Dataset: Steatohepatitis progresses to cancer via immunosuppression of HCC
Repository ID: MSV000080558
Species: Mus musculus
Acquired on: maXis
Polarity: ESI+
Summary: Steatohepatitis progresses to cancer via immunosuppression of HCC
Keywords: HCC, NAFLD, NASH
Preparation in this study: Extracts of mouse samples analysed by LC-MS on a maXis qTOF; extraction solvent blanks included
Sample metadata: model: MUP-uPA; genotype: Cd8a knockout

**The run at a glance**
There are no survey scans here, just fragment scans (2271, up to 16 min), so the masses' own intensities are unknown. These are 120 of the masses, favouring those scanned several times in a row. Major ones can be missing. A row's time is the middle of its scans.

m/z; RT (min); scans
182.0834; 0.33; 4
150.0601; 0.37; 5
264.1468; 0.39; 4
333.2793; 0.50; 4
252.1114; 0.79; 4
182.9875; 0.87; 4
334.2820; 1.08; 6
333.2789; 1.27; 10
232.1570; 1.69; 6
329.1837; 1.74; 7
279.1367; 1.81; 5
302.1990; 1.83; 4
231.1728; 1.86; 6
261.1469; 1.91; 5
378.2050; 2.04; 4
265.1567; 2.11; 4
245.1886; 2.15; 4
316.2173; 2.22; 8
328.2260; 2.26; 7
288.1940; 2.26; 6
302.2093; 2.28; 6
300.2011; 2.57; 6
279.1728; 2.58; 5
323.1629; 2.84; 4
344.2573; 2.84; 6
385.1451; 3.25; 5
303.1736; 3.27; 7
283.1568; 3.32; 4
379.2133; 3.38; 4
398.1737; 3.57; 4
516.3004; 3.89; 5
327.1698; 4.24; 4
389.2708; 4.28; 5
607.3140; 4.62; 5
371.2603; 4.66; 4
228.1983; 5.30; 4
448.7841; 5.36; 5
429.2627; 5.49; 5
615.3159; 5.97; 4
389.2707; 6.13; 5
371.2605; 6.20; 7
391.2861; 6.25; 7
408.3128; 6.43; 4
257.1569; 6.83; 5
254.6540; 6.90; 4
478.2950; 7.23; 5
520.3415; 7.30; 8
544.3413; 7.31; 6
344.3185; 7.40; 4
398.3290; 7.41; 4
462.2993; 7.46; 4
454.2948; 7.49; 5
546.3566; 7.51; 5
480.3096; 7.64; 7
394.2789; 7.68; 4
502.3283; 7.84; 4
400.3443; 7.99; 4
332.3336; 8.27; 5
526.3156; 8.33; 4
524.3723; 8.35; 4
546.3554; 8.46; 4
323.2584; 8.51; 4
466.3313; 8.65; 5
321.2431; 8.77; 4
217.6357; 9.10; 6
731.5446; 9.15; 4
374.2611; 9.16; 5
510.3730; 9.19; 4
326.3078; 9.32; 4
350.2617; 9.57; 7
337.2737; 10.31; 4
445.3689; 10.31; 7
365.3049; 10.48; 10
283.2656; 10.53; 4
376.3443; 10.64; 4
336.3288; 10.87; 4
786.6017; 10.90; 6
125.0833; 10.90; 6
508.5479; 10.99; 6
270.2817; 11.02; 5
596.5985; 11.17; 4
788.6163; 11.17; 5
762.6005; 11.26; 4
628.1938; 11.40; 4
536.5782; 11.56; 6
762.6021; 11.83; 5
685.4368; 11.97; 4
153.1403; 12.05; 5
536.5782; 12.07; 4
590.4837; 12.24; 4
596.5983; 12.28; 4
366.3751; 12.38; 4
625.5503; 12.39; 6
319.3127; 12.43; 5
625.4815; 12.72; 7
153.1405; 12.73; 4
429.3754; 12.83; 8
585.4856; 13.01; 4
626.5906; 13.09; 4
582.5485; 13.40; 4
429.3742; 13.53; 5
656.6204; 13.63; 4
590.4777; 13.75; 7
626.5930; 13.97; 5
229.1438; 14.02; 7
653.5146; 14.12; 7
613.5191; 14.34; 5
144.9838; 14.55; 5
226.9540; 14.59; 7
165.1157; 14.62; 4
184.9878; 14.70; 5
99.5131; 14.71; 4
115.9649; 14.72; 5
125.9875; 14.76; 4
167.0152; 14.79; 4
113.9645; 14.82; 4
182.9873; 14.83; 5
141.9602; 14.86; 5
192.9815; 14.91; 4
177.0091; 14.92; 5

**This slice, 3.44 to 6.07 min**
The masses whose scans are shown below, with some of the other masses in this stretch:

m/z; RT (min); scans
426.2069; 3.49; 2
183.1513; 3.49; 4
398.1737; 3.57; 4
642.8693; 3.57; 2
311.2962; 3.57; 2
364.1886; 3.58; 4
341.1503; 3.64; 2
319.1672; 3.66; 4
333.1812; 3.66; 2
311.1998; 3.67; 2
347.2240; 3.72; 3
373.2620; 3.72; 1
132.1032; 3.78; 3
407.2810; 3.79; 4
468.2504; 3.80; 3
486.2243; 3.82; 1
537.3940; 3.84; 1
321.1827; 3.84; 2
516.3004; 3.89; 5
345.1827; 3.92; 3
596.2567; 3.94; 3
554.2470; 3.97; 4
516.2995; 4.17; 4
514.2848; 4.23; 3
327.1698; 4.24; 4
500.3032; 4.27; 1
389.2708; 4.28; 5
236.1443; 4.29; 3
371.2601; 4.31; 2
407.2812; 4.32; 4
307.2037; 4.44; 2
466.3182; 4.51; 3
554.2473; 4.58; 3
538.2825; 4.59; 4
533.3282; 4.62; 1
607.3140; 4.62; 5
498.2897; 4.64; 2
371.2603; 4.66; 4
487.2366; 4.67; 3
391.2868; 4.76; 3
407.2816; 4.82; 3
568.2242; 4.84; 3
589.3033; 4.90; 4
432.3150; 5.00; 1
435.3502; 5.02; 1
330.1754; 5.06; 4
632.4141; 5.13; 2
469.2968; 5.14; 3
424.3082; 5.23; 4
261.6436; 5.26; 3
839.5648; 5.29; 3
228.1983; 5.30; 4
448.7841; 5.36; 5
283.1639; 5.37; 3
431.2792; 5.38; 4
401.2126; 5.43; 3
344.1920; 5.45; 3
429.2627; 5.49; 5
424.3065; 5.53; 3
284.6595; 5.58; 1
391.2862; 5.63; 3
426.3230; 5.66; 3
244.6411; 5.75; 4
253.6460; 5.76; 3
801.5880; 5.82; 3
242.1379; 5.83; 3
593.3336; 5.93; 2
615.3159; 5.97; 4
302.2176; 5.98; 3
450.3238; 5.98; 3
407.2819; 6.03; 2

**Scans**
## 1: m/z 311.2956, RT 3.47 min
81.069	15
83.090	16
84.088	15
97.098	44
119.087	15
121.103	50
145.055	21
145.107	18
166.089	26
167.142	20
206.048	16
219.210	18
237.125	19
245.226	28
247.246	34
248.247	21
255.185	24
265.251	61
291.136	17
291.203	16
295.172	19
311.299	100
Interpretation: Losses from the precursor: C2H6O to 265.251.

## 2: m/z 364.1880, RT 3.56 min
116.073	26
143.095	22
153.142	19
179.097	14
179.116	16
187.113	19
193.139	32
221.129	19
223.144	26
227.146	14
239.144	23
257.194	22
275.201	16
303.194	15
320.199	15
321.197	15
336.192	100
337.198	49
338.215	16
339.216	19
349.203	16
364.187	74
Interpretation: Ion formula probably C18H26N3O5+. This scan alone may not settle the call.
Assigned peaks:
  m/z 187.113 C13H15O+
  m/z 221.129 C12H17N2O2+
  m/z 223.144 C12H19N2O2+
  m/z 239.144 C17H19O+
  m/z 320.199 C17H26N3O3+ loss of CO2
  m/z 336.192 C17H26N3O4+ loss of CO
  m/z 364.187 C18H26N3O5+ (precursor)

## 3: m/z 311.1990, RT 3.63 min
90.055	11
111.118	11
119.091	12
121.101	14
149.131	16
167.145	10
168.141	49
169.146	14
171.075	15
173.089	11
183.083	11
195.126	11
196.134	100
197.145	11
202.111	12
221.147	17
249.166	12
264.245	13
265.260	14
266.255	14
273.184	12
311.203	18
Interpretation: Ion formula probably C16H27N2O4+. This scan alone may not settle the call.

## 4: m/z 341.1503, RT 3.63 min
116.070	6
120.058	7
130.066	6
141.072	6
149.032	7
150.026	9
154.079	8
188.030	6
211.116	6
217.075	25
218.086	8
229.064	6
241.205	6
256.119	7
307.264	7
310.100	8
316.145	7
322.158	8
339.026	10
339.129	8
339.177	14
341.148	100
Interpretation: Ion formula probably C17H22N2NaO4+. Another ion of the same compound would help confirm this.

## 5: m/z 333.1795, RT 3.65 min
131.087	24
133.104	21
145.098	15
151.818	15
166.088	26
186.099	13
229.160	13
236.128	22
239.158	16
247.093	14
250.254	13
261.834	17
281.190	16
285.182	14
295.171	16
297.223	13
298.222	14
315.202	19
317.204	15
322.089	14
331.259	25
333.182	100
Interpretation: Ion formula probably C16H26N2NaO4+. This scan alone may not settle the call.

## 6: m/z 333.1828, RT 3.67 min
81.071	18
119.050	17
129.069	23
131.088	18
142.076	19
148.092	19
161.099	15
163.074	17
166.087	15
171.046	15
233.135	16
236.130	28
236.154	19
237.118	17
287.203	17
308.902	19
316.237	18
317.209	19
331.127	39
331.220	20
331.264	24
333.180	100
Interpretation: Ion formula probably C16H26N2NaO4+. This scan alone may not settle the call.

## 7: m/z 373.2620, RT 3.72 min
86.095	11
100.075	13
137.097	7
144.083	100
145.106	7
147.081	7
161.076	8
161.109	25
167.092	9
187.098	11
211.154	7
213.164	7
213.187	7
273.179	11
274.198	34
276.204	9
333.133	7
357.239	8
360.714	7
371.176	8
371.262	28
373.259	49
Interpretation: Low-mass fragments fit 137.097 C9H13O+, 86.095 C5H12N+.

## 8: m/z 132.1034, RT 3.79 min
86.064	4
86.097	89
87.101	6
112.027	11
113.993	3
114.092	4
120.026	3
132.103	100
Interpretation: Tentatively Leucine, CC(C)CC(N)C(=O)O or a related isomer (C6H13NO2, [M+H]+).
Assigned peaks:
  m/z 86.097 C5H12N+ loss of CH2O2
  m/z 132.103 C6H14NO2+ (precursor)

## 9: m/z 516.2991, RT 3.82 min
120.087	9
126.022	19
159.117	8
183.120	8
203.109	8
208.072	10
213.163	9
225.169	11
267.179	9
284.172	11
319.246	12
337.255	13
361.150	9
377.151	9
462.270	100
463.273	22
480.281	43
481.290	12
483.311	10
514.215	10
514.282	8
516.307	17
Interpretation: C26H46NO7S+; most likely C26H45NO7S as [M+H]+. No structure assigned. Likely class: Steroids and steroid derivatives.
Possible structures for C26H45NO7S [M+H]+ (probability):
  taurohyocholic acid, CC(CCC(=O)NCCS(=O)(=O)O)C1CCC2C3C(O)C(O)C4CC(O)CCC4(C)C3CCC12C 0.07
  CC(CCC(=O)NCCS(=O)(=O)O)C1CCC2C3(O)CCC4CC(O)CCC4(C)C3CC(O)C12C 0.06
  Taurocholic acid, CC(CCC(=O)NCCS(=O)(=O)O)C1CCC2C3C(O)CC4CC(O)CCC4(C)C3CC(O)C12C 0.05
  not listed 0.82
Assigned peaks:
  m/z 126.022 C2H8NO3S+
  m/z 159.117 C12H15+
  m/z 183.120 C11H19S+
  m/z 203.109 C10H19O2S+
  m/z 213.163 C16H21+
  m/z 284.172 C11H26NO7+
  m/z 462.270 C26H40NO4S+ loss of 3 H2O
  m/z 480.281 C26H42NO5S+ loss of 2 H2O

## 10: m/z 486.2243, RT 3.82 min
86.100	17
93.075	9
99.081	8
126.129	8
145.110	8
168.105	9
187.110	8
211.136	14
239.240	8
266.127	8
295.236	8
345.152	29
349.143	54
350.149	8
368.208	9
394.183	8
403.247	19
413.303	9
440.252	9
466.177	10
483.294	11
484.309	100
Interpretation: Ion formula probably C22H36N3O7S+. Another ion of the same compound would help confirm this.

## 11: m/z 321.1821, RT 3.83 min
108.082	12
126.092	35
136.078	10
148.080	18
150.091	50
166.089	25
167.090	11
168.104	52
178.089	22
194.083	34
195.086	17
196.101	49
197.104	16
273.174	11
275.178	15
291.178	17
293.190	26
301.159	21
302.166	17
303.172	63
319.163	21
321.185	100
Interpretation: Losses from the precursor: H2O to 303.172, CH2O2 to 275.178. Low-mass fragments fit 108.082 C7H10N+.

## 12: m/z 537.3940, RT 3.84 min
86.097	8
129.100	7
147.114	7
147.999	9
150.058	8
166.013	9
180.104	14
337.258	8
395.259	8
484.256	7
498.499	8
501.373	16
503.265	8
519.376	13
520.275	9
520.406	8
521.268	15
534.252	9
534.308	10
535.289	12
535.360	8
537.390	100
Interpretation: Ion formula probably C30H53N2O6+. This scan alone may not settle the call.

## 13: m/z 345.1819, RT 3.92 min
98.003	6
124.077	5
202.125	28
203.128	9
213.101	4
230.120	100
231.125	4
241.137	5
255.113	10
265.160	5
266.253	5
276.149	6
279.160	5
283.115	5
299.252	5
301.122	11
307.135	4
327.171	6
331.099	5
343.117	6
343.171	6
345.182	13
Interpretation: C19H25N2O4+; most likely C19H24N2O4 as [M+H]+. No structure assigned.
Assigned peaks:
  m/z 124.077 C7H10NO+
  m/z 213.101 C13H13N2O+
  m/z 230.120 C14H16NO2+
  m/z 255.113 C15H15N2O2+ loss of C4H10O2
  m/z 279.160 C16H23O4+ loss of C3H2N2
  m/z 327.171 C19H23N2O3+ loss of H2O
  m/z 345.182 C19H25N2O4+ (precursor)

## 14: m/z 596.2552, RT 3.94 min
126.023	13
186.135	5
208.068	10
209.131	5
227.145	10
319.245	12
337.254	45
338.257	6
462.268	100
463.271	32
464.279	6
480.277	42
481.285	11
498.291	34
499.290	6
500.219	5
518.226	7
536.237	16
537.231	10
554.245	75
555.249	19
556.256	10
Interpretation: Tentatively 3-Sulfocholyltaurine, CC(CCC(=O)NCCS(=O)(=O)O)C1CCC2C3C(O)CC4CC(OS(=O)(=O)O)CCC4(C)C3CC(O)C12C or a related isomer (C26H45NO10S2, [M+H]+). Likely class: Steroids and steroid derivatives.
Possible structures for C26H45NO10S2 [M+H]+ (probability):
  3-Sulfocholyltaurine, CC(CCC(=O)NCCS(=O)(=O)O)C1CCC2C3C(O)CC4CC(OS(=O)(=O)O)CCC4(C)C3CC(O)C12C 0.19
  not listed 0.81
Assigned peaks:
  m/z 126.023 C2H8NO3S+
  m/z 209.131 C16H17+
  m/z 227.145 C13H23OS+
  m/z 481.285 C23H45O8S+
  m/z 498.291 C26H44NO6S+ loss of H2O4S
  m/z 499.290 C26H43O9+ loss of H3NOS2
  m/z 518.226 C24H40NO7S2+ loss of C2H6O3
  m/z 536.237 C24H42NO8S2+ loss of C2H4O2
  m/z 554.245 C24H44NO9S2+ loss of C2H2O

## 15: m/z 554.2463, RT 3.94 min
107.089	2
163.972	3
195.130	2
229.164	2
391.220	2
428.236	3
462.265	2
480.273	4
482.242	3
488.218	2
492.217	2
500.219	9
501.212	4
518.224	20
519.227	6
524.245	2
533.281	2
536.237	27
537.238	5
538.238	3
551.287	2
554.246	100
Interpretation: Losses from the precursor: H2O to 536.237, 2 H2O to 518.224.

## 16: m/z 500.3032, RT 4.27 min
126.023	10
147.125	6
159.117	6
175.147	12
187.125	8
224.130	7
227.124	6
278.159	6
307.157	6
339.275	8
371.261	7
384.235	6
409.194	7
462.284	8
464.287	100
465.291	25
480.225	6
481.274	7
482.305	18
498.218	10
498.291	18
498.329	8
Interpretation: Composition C26H46NO6S+; not identified further. Likely class: Steroids and steroid derivatives.
Possible structures for C26H45NO6S [M+H]+ (probability):
  Taurodeoxycholic acid, CC(CCC(=O)NCCS(=O)(=O)O)C1CCC2C3CCC4CC(O)CCC4(C)C3CC(O)C12C 0.11
  Taurochenodeoxycholic acid, CC(CCC(=O)NCCS(=O)(=O)O)C1CCC2C3C(O)CC4CC(O)CCC4(C)C3CCC12C 0.05
  CC(CCC(=O)NCCS(=O)(=O)O)C1CCC2C1C(C)CC1C2C(O)CC2CC(O)CCC21C 0.05
  not listed 0.79
Assigned peaks:
  m/z 126.023 C2H8NO3S+
  m/z 159.117 C12H15+
  m/z 175.147 C13H19+
  m/z 224.130 C9H22NO3S+
  m/z 371.261 C21H39O3S+
  m/z 462.284 C23H44NO6S+ loss of C3H2
  m/z 464.287 C26H42NO4S+ loss of 2 H2O

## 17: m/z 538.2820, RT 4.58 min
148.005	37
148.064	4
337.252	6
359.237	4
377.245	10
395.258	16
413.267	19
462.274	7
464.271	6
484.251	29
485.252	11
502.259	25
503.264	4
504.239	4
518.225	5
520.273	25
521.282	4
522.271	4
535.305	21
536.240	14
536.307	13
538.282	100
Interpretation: Formula C26H45NO7S, ion [M+Na]+. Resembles Taurocholic acid (CC(CCC(=O)NCCS(=O)(=O)O)C1CCC2C3C(O)CC4CC(O)CCC4(C)C3CC(O)C12C) but not peak for peak; possibly an isomer. The spectrum does not separate it from (((3a,7a,14a)-3,7,14-trihydroxy-24-oxocholan-24-yl)amino)ethanesulfonic acid (CC(CCC(=O)NCCS(=O)(=O)O)C1CCC2(O)C3C(O)CC4CC(O)CCC4(C)C3CCC12C).

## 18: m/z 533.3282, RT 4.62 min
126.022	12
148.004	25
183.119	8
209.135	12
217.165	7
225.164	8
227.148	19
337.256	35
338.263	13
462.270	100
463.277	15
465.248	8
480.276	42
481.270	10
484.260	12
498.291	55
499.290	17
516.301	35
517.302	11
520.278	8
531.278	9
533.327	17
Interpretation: Comes out with scan 17, and the two masses fit one molecule, C26H45NO7S, as [M+Na]+ there and [M+NH4]+ here. [M+NH4]+ of C26H45NO7S; probably Taurocholic acid, CC(CCC(=O)NCCS(=O)(=O)O)C1CCC2C3C(O)CC4CC(O)CCC4(C)C3CC(O)C12C or a near isomer. Likely class: Steroids and steroid derivatives.
Possible structures for C26H45NO7S [M+NH4]+ (probability):
  Taurocholic acid, CC(CCC(=O)NCCS(=O)(=O)O)C1CCC2C3C(O)CC4CC(O)CCC4(C)C3CC(O)C12C 0.40
  CC(CCC(=O)NCCS(=O)(=O)O)C1CCC2C3(O)CCC4CC(O)CCC4(C)C3CC(O)C12C 0.09
  CC(CCC(=O)NCCS(=O)(=O)O)C1CCC2C3C(O)CC4CC(O)CCC4(C)C3(O)CCC12C 0.05
  CC1CC(O)CC2CC(O)C3C(CC(O)C4(C)C(C(C)CCC(=O)NCCS(=O)(=O)O)CCC34)C12 0.05
  CC(CCC(=O)NCCS(=O)(=O)O)C1C(O)CC2C3C(O)CC4CC(O)CCC4(C)C3CCC21C 0.04
  not listed 0.37
Assigned peaks:
  m/z 126.022 C2H8NO3S+
  m/z 209.135 C13H21S+
  m/z 225.164 C17H21+
  m/z 227.148 C13H23OS+
  m/z 462.270 C26H40NO4S+
  m/z 480.276 C26H42NO5S+ loss of 2 H2O + NH3
  m/z 481.270 C25H41N2O5S+
  m/z 498.291 C26H44NO6S+ loss of H2O + NH3
  m/z 516.301 C26H46NO7S+ loss of NH3
  m/z 533.327 C26H49N2O7S+ (precursor)

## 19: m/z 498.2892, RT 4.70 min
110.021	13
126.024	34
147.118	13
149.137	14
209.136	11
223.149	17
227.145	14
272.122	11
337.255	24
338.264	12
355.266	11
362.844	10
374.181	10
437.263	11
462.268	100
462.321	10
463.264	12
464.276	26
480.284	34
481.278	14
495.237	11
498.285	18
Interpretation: Elutes with scan 18, and the two masses fit one molecule, C26H45NO7S, as [M+NH4]+ there and [M+H-H2O]+ here. So this ion is probably C26H44NO6S+.
Assigned peaks:
  m/z 147.118 C11H15+
  m/z 209.136 C13H21S+
  m/z 227.145 C13H23OS+
  m/z 462.268 C26H40NO4S+ loss of 2 H2O
  m/z 498.285 C26H44NO6S+ (precursor)

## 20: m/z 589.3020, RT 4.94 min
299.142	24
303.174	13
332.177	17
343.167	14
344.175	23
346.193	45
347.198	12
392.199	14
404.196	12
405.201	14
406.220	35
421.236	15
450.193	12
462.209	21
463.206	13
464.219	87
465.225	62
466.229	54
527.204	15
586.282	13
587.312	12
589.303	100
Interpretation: C33H41N4O6+; most likely C33H40N4O6 as [M+H]+. No structure assigned.
Possible structures for C33H40N4O6 [M+H]+ (probability):
  CC=C1C(=Cc2[nH]c(C=C3N=C(CC4NC(=O)C(CC)=C4C)C(C)=C3CCC(=O)O)c(CCC(=O)O)c2C)NC(=O)C1C (in silico) 0.11
  not listed 0.89
Assigned peaks:
  m/z 299.142 C22H19O+
  m/z 303.174 C22H23O+
  m/z 332.177 C21H22N3O+
  m/z 344.175 C22H22N3O+
  m/z 404.196 C24H26N3O3+
  m/z 405.201 C21H29N2O6+
  m/z 450.193 C26H28NO6+
  m/z 462.209 C31H28NO3+
  m/z 463.206 C30H27N2O3+
  m/z 465.225 C28H33O6+
  m/z 466.229 C26H32N3O5+
  m/z 589.303 C33H41N4O6+ (precursor)

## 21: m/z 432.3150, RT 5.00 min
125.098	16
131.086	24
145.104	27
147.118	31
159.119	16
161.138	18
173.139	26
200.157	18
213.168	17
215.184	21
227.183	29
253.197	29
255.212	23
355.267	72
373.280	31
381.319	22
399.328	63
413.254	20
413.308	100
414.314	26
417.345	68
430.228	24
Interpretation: Ion formula probably C26H42NO4+. This scan alone may not settle the call. Some main peaks are unassigned, so the spectrum may be mixed.

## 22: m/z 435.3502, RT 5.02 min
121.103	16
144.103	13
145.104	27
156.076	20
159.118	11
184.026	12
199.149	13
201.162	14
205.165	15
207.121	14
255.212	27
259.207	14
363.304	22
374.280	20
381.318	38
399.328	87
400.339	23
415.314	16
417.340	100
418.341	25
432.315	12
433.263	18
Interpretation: Ion formula probably C27H47O4+.

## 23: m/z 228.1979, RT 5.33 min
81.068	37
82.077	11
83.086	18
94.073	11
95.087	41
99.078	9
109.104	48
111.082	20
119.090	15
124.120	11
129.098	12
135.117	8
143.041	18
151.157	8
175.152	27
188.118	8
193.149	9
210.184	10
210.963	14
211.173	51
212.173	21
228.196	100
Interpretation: Ion formula probably C13H26NO2+.

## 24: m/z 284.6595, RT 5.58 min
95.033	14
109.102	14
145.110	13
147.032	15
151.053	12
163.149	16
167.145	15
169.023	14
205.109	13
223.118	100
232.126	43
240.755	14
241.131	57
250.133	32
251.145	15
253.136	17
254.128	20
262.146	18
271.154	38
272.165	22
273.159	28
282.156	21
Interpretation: Unknown.

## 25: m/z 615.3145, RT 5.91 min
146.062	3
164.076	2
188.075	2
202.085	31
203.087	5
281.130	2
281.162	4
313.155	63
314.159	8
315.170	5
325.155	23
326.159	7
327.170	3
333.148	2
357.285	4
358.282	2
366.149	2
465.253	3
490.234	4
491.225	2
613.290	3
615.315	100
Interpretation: [M+Na]+ of C33H44N4O6, probably Urobilinogen, CCC1=C(C)C(Cc2[nH]c(Cc3[nH]c(CC4NC(=O)C(C)=C4CC)c(C)c3CCC(=O)O)c(CCC(=O)O)c2C)NC1=O. Likely class: Tetrapyrroles and derivatives.
Possible structures for C33H44N4O6 [M+Na]+ (probability):
  Urobilinogen, CCC1=C(C)C(Cc2[nH]c(Cc3[nH]c(CC4NC(=O)C(C)=C4CC)c(C)c3CCC(=O)O)c(CCC(=O)O)c2C)NC1=O 0.70
  CCC1=C(C)C(Cc2[nH]c(Cc3[nH]c(CC4NC(=O)C(CC)=C4C)c(C)c3CCC(=O)O)c(CCC(=O)O)c2C)NC1=O 0.08
  not listed 0.22

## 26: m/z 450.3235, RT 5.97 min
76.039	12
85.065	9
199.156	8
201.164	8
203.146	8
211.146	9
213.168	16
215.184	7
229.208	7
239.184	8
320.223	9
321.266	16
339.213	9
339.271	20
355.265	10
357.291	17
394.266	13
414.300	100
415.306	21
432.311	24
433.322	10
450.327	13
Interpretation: glycodeoxycholic acid, CC(CCC(=O)NCC(=O)O)C1CCC2C3CCC4CC(O)CCC4(C)C3CC(O)C12C or a close isomer (C26H43NO5, [M+H]+). Likely class: Steroids and steroid derivatives.
Possible structures for C26H43NO5 [M+H]+ (probability):
  glycodeoxycholic acid, CC(CCC(=O)NCC(=O)O)C1CCC2C3CCC4CC(O)CCC4(C)C3CC(O)C12C 0.46
  Glycoursodeoxycholic acid, CC(CCC(=O)NCC(=O)O)C1CCC2C3C(O)CC4CC(O)CCC4(C)C3CCC12C 0.07
  not listed 0.47
Assigned peaks:
  m/z 76.039 C2H6NO2+
  m/z 85.065 C5H9O+
  m/z 201.164 C15H21+
  m/z 211.146 C16H19+
  m/z 320.223 C19H30NO3+
  m/z 339.213 C19H31O5+
  m/z 339.271 C24H35O+
  m/z 355.265 C24H35O2+
  m/z 414.300 C26H40NO3+ loss of 2 H2O
  m/z 432.311 C26H42NO4+ loss of H2O

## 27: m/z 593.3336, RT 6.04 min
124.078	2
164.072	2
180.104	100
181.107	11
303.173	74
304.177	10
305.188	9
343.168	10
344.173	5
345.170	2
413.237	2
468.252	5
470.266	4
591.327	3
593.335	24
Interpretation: Appears at about the same time as scan 25, and together they fit one molecule, C33H44N4O6, as [M+Na]+ there and [M+H]+ here. So this ion is probably C33H45N4O6+.

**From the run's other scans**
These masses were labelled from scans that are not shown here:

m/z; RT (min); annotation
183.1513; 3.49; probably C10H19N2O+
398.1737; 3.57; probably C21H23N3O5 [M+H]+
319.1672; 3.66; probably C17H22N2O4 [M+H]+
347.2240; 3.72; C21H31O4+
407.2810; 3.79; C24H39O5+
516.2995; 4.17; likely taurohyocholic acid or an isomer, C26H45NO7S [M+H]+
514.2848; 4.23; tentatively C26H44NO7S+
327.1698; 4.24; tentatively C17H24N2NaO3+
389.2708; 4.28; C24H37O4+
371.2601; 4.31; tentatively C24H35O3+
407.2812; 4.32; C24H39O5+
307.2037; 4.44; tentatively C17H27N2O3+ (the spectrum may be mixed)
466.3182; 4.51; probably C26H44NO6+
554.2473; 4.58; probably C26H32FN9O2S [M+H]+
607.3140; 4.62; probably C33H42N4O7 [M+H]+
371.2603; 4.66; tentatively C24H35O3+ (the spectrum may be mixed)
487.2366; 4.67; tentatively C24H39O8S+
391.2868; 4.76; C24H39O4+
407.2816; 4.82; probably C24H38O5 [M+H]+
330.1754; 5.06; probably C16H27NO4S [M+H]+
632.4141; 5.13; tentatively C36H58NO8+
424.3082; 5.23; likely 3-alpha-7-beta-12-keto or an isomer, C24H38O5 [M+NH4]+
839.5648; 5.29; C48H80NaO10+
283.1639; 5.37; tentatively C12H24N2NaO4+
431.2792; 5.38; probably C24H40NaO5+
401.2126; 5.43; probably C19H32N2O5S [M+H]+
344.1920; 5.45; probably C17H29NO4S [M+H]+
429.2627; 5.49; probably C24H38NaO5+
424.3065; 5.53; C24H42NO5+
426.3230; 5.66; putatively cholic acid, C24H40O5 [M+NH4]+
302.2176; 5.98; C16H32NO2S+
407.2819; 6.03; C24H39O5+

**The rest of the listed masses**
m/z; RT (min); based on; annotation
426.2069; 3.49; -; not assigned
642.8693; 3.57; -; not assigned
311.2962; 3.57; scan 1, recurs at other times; not assigned (perhaps background, or a peak's tail)
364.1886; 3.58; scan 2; tentatively C18H26N3O5+
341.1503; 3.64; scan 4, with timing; probably [M+Na]+ of the molecule that gives 319.1672 (C17H22N2O4)
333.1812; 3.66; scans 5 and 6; tentatively C16H26N2NaO4+
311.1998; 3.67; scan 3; tentatively C16H27N2O4+
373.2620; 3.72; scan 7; not assigned
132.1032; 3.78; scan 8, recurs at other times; tentatively Leucine or an isomer, C6H13NO2 [M+H]+ (perhaps background, or a peak's tail)
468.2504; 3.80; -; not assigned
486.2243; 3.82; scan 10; tentatively C22H36N3O7S+
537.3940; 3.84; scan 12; tentatively C30H53N2O6+
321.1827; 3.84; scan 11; not assigned
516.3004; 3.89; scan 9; probably C26H45NO7S [M+H]+
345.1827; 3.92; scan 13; probably C19H24N2O4 [M+H]+
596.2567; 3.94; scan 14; tentatively 3-Sulfocholyltaurine or an isomer, C26H45NO10S2 [M+H]+
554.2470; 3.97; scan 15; not assigned
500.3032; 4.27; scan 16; C26H46NO6S+
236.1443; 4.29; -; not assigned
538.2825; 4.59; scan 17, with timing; probably [M+Na]+ of the molecule that gives 533.3282 (likely Taurocholic acid or an isomer)
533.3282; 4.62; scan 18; likely Taurocholic acid or an isomer, C26H45NO7S [M+NH4]+
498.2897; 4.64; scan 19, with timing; probably [M+H-H2O]+ of the molecule that gives 533.3282 (likely Taurocholic acid or an isomer)
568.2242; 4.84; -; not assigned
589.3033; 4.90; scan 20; probably C33H40N4O6 [M+H]+
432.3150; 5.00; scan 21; tentatively C26H42NO4+ (the spectrum may be mixed)
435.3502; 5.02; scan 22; tentatively C27H47O4+
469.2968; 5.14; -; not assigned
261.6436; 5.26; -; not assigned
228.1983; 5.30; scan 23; tentatively C13H26NO2+
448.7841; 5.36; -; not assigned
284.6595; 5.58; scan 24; not assigned
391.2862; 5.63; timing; probably [M+H-H2O]+ of the molecule that gives 426.3230 (putatively cholic acid)
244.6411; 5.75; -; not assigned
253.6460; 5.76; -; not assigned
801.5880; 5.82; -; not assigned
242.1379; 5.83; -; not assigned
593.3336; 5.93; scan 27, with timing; probably [M+H]+ of the molecule that gives 615.3159 (likely Urobilinogen)
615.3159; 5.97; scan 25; likely Urobilinogen, C33H44N4O6 [M+Na]+
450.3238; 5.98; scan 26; glycodeoxycholic acid or an isomer, C26H43NO5 [M+H]+

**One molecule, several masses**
- At 3.66 min, 2 masses probably come from one molecule, C17H22N2O4: 319.1672 [M+H]+ and 341.1503 [M+Na]+.
- At 4.62 min, 3 masses probably come from one molecule, likely Taurocholic acid or an isomer (C26H45NO7S): 533.3282 [M+NH4]+, 538.2825 [M+Na]+ and 498.2897 [M+H-H2O]+.
- At 5.66 min, 2 masses probably come from one molecule, putatively cholic acid (C24H40O5): 426.3230 [M+NH4]+ and 391.2862 [M+H-H2O]+.
- At 5.97 min, 2 masses probably come from one molecule, likely Urobilinogen (C33H44N4O6): 615.3159 [M+Na]+ and 593.3336 [M+H]+.